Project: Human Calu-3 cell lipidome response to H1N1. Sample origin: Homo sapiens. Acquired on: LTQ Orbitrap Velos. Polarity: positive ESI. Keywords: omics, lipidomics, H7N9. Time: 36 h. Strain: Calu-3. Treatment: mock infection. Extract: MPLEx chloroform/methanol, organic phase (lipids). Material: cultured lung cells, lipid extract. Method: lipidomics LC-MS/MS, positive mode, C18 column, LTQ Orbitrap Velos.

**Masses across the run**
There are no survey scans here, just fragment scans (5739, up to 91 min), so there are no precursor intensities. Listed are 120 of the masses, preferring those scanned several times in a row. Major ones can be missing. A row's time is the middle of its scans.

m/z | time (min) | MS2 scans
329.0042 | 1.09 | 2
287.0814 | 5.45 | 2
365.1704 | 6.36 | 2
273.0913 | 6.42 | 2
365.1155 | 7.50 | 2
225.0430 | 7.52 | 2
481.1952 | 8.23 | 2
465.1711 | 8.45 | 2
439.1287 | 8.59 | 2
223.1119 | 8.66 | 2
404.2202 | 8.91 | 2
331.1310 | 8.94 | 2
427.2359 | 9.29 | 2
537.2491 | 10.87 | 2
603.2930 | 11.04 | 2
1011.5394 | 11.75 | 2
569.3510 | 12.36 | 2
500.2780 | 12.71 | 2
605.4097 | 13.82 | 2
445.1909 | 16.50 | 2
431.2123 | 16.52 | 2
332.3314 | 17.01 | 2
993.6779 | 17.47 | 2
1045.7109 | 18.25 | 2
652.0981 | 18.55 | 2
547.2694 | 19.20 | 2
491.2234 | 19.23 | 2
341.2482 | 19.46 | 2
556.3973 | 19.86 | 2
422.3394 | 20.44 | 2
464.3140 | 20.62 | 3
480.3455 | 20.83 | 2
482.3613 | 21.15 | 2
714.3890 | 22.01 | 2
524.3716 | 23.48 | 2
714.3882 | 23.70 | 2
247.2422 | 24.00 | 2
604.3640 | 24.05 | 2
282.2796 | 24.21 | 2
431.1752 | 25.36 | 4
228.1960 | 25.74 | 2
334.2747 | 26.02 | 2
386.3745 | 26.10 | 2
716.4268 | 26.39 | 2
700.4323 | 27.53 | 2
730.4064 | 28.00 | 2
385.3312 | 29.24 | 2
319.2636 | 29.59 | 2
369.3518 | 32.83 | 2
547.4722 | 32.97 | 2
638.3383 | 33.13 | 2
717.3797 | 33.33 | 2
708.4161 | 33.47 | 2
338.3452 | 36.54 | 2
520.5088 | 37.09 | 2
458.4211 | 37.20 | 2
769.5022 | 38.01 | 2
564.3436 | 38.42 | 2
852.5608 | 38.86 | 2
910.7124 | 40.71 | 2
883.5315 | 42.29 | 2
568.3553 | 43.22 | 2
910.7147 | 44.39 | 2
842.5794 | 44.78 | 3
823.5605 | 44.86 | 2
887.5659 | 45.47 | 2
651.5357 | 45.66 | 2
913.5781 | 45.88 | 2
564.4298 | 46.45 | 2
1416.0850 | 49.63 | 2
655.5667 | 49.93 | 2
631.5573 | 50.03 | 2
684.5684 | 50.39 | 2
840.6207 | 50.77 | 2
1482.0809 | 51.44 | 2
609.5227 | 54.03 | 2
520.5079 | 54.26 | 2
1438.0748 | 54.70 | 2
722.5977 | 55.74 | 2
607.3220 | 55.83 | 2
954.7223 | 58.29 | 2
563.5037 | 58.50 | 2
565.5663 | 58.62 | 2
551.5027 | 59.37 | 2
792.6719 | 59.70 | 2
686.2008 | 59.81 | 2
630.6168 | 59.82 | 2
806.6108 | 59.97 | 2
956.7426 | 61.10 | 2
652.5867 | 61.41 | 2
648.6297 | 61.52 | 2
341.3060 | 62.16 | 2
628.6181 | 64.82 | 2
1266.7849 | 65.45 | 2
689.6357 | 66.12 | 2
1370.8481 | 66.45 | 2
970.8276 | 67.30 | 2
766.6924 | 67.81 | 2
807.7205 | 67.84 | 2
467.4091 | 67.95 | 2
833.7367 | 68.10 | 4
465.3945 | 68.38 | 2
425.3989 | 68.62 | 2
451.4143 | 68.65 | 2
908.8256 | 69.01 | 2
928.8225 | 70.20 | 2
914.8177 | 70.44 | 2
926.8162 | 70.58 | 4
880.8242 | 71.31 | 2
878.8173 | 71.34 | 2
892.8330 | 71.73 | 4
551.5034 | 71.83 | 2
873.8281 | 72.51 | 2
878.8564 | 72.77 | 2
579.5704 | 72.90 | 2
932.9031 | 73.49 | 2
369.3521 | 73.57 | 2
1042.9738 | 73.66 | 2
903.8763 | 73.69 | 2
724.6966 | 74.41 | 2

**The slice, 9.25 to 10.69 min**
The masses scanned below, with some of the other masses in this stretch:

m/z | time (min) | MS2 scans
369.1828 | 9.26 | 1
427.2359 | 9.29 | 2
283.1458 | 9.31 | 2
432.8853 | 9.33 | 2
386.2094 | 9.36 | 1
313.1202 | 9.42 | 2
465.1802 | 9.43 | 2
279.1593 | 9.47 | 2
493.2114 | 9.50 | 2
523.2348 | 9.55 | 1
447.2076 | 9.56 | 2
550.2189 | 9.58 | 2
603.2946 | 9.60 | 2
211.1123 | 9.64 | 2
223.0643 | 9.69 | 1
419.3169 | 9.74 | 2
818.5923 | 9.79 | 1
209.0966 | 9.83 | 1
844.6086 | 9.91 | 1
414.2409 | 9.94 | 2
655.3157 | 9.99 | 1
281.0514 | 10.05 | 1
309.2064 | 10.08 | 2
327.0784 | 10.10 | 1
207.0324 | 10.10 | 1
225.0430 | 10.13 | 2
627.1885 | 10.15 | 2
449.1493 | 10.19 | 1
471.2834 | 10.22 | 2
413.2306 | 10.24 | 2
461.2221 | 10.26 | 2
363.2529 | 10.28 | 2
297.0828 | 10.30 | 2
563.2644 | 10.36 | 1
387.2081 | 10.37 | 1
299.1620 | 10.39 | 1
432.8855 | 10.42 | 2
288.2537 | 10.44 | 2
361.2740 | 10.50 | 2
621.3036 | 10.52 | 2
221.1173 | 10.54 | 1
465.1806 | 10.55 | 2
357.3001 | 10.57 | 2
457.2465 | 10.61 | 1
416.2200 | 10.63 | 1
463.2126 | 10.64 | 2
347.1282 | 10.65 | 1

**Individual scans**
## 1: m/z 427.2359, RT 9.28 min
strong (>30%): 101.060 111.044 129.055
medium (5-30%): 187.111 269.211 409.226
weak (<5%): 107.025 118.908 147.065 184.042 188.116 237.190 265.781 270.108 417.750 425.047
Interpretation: Low-mass fragments fit 129.055 C6H9O3+, 111.044 C6H7O2+, 101.060 C5H9O2+. Tentative formulas, best first: C21H36N2O5P+ 0.12.

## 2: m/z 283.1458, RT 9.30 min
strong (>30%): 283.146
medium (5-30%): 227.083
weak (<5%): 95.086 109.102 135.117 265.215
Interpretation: Neutral losses: C4H8 to 227.083. Tentative formulas, best first: C16H24ClO2+ 0.16; C15H24O3P+ 0.15.

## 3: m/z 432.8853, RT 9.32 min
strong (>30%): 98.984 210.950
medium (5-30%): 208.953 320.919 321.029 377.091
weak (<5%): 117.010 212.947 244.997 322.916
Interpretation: Reads as inorganic or metal-containing ion. Estimated probability 0.80.

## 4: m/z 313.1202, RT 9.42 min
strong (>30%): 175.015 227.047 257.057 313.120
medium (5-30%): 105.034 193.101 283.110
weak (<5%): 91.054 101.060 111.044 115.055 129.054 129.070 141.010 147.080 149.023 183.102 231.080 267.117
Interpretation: Neutral losses: C4H8 to 257.057. Tentative formulas, best first: C15H22O5P+ 0.51; C16H22ClO4+ 0.34; C20H18NaO2+ 0.08. The first would be C15H21O5P as [M+H]+. Under C15H22O5P+: peaks explained: 283.110 C14H20O4P+, 257.057 C11H14O5P+, 227.047 C10H12O4P+, 175.015 C6H8O4P+, 129.070 C10H9+, 115.055 C9H7+, 111.044 C6H7O2+, 105.034 C7H5O+, 101.060 C5H9O2+, 91.054 C7H7+.

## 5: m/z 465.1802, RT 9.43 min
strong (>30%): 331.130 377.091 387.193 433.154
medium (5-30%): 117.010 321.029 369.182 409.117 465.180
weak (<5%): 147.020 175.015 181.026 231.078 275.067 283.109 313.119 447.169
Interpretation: Neutral losses: CH4O to 433.154, C4H8 to 409.117. Tentative formulas, best first: C20H35O8P2+ 0.65. The first would be C20H34O8P2 as [M+H]+. Under C20H35O8P2+: assigned product ions: 447.169 C20H33O7P2+, 433.154 C19H31O7P2+, 409.117 C16H27O8P2+, 377.091 C15H23O7P2+, 369.182 C19H30O5P+, 321.029 C11H15O7P2+, 313.119 C15H22O5P+, 181.026 C5H10O5P+.

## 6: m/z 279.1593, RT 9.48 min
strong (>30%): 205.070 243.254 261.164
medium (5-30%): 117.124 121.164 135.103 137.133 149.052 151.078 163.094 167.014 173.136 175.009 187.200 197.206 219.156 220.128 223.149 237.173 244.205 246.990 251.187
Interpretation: Ion formula probably C16H23O4+. This scan alone may not settle the call. Much of the strong signal is not assigned to this ion.

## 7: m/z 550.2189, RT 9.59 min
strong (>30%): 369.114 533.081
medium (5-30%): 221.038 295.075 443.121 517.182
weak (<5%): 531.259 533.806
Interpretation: Reads as siloxane background ion. This scan alone may not settle the call. Estimated probability 0.93.

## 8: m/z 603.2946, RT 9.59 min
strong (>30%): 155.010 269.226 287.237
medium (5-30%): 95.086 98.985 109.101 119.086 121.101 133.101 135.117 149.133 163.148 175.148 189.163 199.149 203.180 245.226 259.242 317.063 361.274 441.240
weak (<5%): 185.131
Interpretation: Ion formula probably C29H48O11P+. Estimated probability 0.69.
Peak assignments:
- 441.240: C23H38O6P+ (loss of C6H10O5)
- 361.274: C23H37O3+
- 317.063: C9H18O10P+
- 287.237: C20H31O+
- 269.226: C20H29+
- 259.242: C19H31+
- 245.226: C18H29+
- 203.180: C15H23+
- 199.149: C15H19+
- 189.163: C14H21+
- 175.148: C13H19+
- 163.148: C12H19+
- 155.010: C3H8O5P+
- 149.133: C11H17+
- 135.117: C10H15+
- 133.101: C10H13+
- 121.101: C9H13+
- 119.086: C9H11+
- 109.101: C8H13+
- 98.985: H4O4P+
- 95.086: C7H11+

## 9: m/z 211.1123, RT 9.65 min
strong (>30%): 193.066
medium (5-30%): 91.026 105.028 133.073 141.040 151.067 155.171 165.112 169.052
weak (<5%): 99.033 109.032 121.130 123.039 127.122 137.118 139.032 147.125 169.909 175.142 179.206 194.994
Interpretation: Composition C15H15O+; not identified further. This scan alone may not settle the call. Much of the strong signal is not assigned to this ion.

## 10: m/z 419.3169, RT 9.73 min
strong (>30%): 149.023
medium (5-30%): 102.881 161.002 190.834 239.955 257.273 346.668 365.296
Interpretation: Ion formula probably C26H43O4+. Estimated probability 0.63. Likely class: Benzene and substituted derivatives.
Peak assignments:
- 149.023: C8H5O3+
Chance of each structure for C26H42O4 [M+H]+:
- Diisononyl phthalate, CC(C)CCCCCCOC(=O)c1ccccc1C(=O)OCCCCCCC(C)C, p=0.15
- not listed, p=0.85

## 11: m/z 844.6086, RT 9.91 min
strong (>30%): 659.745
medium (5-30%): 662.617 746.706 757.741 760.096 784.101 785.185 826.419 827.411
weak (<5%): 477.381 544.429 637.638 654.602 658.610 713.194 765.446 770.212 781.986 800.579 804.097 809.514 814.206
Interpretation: Ion formula probably C46H87NO10P+. This scan alone may not settle the call. Much of the strong signal is not assigned to this ion.

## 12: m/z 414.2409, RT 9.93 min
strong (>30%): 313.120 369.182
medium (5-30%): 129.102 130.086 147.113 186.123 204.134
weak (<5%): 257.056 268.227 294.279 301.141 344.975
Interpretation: Neutral losses: C2H7N to 369.182. Low-mass fragments fit 147.113 C6H15N2O2+, 130.086 C6H12NO2+, 129.102 C6H13N2O+.

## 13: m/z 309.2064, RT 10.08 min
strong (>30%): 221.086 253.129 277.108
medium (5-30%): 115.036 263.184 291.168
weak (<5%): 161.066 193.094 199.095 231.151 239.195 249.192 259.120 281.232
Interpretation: Composition C18H29O4+; not identified further. This scan alone may not settle the call. Much of the strong signal is not assigned to this ion.

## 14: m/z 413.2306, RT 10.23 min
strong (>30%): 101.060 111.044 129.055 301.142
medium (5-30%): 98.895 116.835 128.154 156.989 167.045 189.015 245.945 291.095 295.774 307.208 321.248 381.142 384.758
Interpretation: Tentative formulas, best first: C18H38O8P+ 0.57. The first would be C18H37O8P as [M+H]+. Under C18H38O8P+: fragments: 301.142 C11H26O7P+, 189.015 C3H10O7P+, 156.989 C2H6O6P+, 129.055 C6H9O3+, 111.044 C6H7O2+, 101.060 C5H9O2+.

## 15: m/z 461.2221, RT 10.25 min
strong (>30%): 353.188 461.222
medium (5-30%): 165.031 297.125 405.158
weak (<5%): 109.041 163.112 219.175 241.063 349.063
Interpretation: Neutral losses: C4H8 to 405.158. Tentative formulas, best first: C22H39O6P2+ 0.37.

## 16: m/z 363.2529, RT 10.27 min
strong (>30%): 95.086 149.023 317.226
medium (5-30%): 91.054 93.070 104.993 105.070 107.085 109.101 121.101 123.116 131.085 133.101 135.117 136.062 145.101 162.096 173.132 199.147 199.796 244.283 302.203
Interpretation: Likely formula C22H34O4 ([M+H]+, ion C22H35O4+). Estimated probability 0.71.
Peak assignments:
- 199.147: C15H19+ (loss of C7H16O4)
- 173.132: C13H17+ (loss of C9H18O4)
- 149.023: C8H5O3+
- 145.101: C11H13+
- 135.117: C10H15+
- 133.101: C10H13+
- 131.085: C10H11+
- 121.101: C9H13+
- 109.101: C8H13+
- 107.085: C8H11+
- 105.070: C8H9+
- 95.086: C7H11+
- 93.070: C7H9+
- 91.054: C7H7+
Chance of each structure for C22H34O4 [M+H]+:
- CC(=O)OC1CCC2C(CCC3C2CCC2(C)C(OC(C)=O)CCC32)C1, p=0.15
- CCOC(=O)OC1CCC2C3CCC4CC(O)C=CC4(C)C3CCC12C, p=0.06
- CC(=O)OC1CCC2(C)C(CCC3C2CCC2(C)C(C(=O)O)CCC32)C1, p=0.05
- COC(=O)OC1CCC2C3CCC4CC(OC)C=CC4(C)C3CCC12C, p=0.05
- not listed, p=0.69

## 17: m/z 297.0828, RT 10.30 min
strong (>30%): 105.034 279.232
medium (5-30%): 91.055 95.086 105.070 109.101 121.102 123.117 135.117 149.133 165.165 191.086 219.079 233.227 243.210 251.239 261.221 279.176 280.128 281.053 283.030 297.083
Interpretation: Low-mass fragments fit 105.070 C8H9+, 95.086 C7H11+, 91.055 C7H7+.

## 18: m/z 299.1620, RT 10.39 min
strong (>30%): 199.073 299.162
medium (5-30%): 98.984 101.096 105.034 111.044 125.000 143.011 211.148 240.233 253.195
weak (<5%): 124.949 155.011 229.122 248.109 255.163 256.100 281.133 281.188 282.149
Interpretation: Tentatively Bis(2-butoxyethyl) hydrogen phosphate, CCCCOCCOP(=O)(O)OCCOCCCC or a related isomer (C12H27O6P, [M+H]+). Estimated probability 0.67. Likely class: Organic phosphoric acids and derivatives.
Peak assignments:
- 299.162: precursor
- 199.073: C6H16O5P+ (loss of C6H12O)
- 143.011: C2H8O5P+ (loss of C10H20O)
- 125.000: C2H6O4P+ (loss of C10H22O2)
- 111.044: C6H7O2+
- 105.034: C7H5O+
- 101.096: C6H13O+ (loss of C6H15O5P)
- 98.984: H4O4P+
Chance of each structure for C12H27O6P [M+H]+:
- Bis(2-butoxyethyl) hydrogen phosphate, CCCCOCCOP(=O)(O)OCCOCCCC, p=0.25
- bis(1-butoxyethyl) hydrogen phosphate, CCCCOC(C)OP(=O)(O)OC(C)OCCCC, p=0.03
- not listed, p=0.72

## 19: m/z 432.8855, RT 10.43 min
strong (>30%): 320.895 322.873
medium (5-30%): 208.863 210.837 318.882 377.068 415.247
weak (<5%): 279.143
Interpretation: Reads as inorganic or metal-containing ion. This scan alone may not settle the call. Estimated probability 0.78.

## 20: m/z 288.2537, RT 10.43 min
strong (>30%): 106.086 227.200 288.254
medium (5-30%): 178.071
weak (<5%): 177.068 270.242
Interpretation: Likely Lauryl diethanolamide, CCCCCCCCCCCC(=O)N(CCO)CCO or a close isomer (C16H33NO3, [M+H]+). Estimated probability 0.83. Likely class: Fatty Acyls.
Peak assignments:
- 288.254: precursor
- 270.242: C16H32NO2+ (loss of H2O)
- 227.200: C14H27O2+ (loss of C2H7NO)
- 106.086: C4H12NO2+ (loss of C12H22O)
Chance of each structure for C16H33NO3 [M+H]+:
- Lauryl diethanolamide, CCCCCCCCCCCC(=O)N(CCO)CCO, p=0.43
- not listed, p=0.57

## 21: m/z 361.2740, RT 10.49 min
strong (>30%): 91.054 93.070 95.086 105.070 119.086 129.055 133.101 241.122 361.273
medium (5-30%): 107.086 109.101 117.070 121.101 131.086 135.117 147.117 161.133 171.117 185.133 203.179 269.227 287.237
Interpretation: Composition C23H37O3+; not identified further. Estimated probability 1.00.
Peak assignments:
- 361.273: precursor
- 287.237: C20H31O+ (loss of C3H6O2)
- 269.227: C20H29+ (loss of C3H8O3)
- 203.179: C15H23+ (loss of C8H14O3)
- 185.133: C14H17+ (loss of C9H20O3)
- 171.117: C13H15+ (loss of C10H22O3)
- 161.133: C12H17+
- 147.117: C11H15+
- 135.117: C10H15+
- 133.101: C10H13+
- 131.086: C10H11+
- 129.055: C6H9O3+
- 121.101: C9H13+
- 119.086: C9H11+
- 117.070: C9H9+
- 109.101: C8H13+
- 107.086: C8H11+
- 105.070: C8H9+
- 95.086: C7H11+
- 93.070: C7H9+
- 91.054: C7H7+

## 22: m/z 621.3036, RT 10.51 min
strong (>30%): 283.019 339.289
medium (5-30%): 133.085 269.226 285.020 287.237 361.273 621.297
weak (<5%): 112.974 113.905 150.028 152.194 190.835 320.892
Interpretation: Composition C29H50O12P+; not identified further.

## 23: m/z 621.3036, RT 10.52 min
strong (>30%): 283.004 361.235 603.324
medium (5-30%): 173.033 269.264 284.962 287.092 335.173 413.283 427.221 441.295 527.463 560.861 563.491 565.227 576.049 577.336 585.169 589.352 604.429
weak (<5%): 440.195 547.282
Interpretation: Composition C29H50O12P+; not identified further. This scan alone may not settle the call.

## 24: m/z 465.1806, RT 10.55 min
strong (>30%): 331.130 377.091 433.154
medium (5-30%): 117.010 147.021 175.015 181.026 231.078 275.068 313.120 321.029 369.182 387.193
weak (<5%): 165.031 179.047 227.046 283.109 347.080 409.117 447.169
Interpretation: Neutral losses: CH4O to 433.154. Tentative formulas, best first: C20H35O8P2+ 0.65. The first would be C20H34O8P2 as [M+H]+. Under C20H35O8P2+: fragments: 447.169 C20H33O7P2+, 433.154 C19H31O7P2+, 377.091 C15H23O7P2+, 369.182 C19H30O5P+, 321.029 C11H15O7P2+, 313.120 C15H22O5P+, 231.078 C10H16O4P+, 181.026 C5H10O5P+, 175.015 C6H8O4P+, 147.021 C5H8O3P+.

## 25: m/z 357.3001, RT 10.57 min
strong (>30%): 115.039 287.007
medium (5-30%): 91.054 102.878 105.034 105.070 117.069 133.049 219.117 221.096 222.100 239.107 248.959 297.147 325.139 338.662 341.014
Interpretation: Low-mass fragments fit 117.069 C9H9+, 115.039 C5H7O3+, 105.070 C8H9+, 91.054 C7H7+.

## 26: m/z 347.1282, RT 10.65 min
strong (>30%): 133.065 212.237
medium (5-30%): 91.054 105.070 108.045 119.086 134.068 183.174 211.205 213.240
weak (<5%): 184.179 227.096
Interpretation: Low-mass fragments fit 119.086 C9H11+, 108.045 C6H6NO+, 105.070 C8H9+, 91.054 C7H7+.

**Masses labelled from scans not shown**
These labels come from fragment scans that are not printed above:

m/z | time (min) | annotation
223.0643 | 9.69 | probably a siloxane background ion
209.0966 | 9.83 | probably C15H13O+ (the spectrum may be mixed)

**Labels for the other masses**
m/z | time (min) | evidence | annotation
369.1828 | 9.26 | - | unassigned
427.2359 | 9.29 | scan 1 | unassigned
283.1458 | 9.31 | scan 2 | unassigned
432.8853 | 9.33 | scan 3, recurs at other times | probably an inorganic or metal-containing ion (perhaps background, or a peak's tail)
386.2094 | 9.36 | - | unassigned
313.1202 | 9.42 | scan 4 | unassigned
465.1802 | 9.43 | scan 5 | unassigned
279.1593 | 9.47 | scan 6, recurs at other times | tentatively C16H23O4+ (the spectrum may be mixed) (perhaps background, or a peak's tail)
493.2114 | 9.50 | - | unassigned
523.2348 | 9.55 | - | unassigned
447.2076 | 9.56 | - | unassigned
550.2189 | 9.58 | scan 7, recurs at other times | probably a siloxane background ion (perhaps background, or a peak's tail)
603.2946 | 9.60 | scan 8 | tentatively C29H48O11P+
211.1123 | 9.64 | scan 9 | probably C15H15O+ (the spectrum may be mixed)
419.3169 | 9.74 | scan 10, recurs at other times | tentatively C26H43O4+ (perhaps background, or a peak's tail)
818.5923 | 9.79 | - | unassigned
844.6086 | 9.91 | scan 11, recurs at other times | tentatively C46H87NO10P+ (the spectrum may be mixed) (perhaps background, or a peak's tail)
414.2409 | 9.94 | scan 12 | unassigned
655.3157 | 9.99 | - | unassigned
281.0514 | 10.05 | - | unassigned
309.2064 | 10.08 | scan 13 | probably C18H29O4+ (the spectrum may be mixed)
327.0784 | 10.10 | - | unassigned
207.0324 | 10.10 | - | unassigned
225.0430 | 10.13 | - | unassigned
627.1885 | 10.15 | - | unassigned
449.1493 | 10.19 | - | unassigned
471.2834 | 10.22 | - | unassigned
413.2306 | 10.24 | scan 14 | unassigned
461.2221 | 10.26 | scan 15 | unassigned
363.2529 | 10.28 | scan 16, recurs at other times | probably C22H34O4 [M+H]+ (perhaps background, or a peak's tail)
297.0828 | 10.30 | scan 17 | unassigned
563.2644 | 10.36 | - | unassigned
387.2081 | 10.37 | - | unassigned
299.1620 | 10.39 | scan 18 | tentatively Bis(2-butoxyethyl) hydrogen phosphate or an isomer, C12H27O6P [M+H]+, usually a lab contaminant
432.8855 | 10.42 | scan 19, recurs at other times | probably an inorganic or metal-containing ion (perhaps background, or a peak's tail)
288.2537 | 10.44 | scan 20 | likely Lauryl diethanolamide or an isomer, C16H33NO3 [M+H]+, usually a lab contaminant
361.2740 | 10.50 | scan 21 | C23H37O3+
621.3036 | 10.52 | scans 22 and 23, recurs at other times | probably C29H50O12P+ (perhaps background, or a peak's tail)
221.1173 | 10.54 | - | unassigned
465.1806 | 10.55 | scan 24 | unassigned
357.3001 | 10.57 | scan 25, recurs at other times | unassigned (perhaps background, or a peak's tail)
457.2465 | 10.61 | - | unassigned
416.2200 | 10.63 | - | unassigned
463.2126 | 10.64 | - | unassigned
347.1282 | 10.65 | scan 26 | unassigned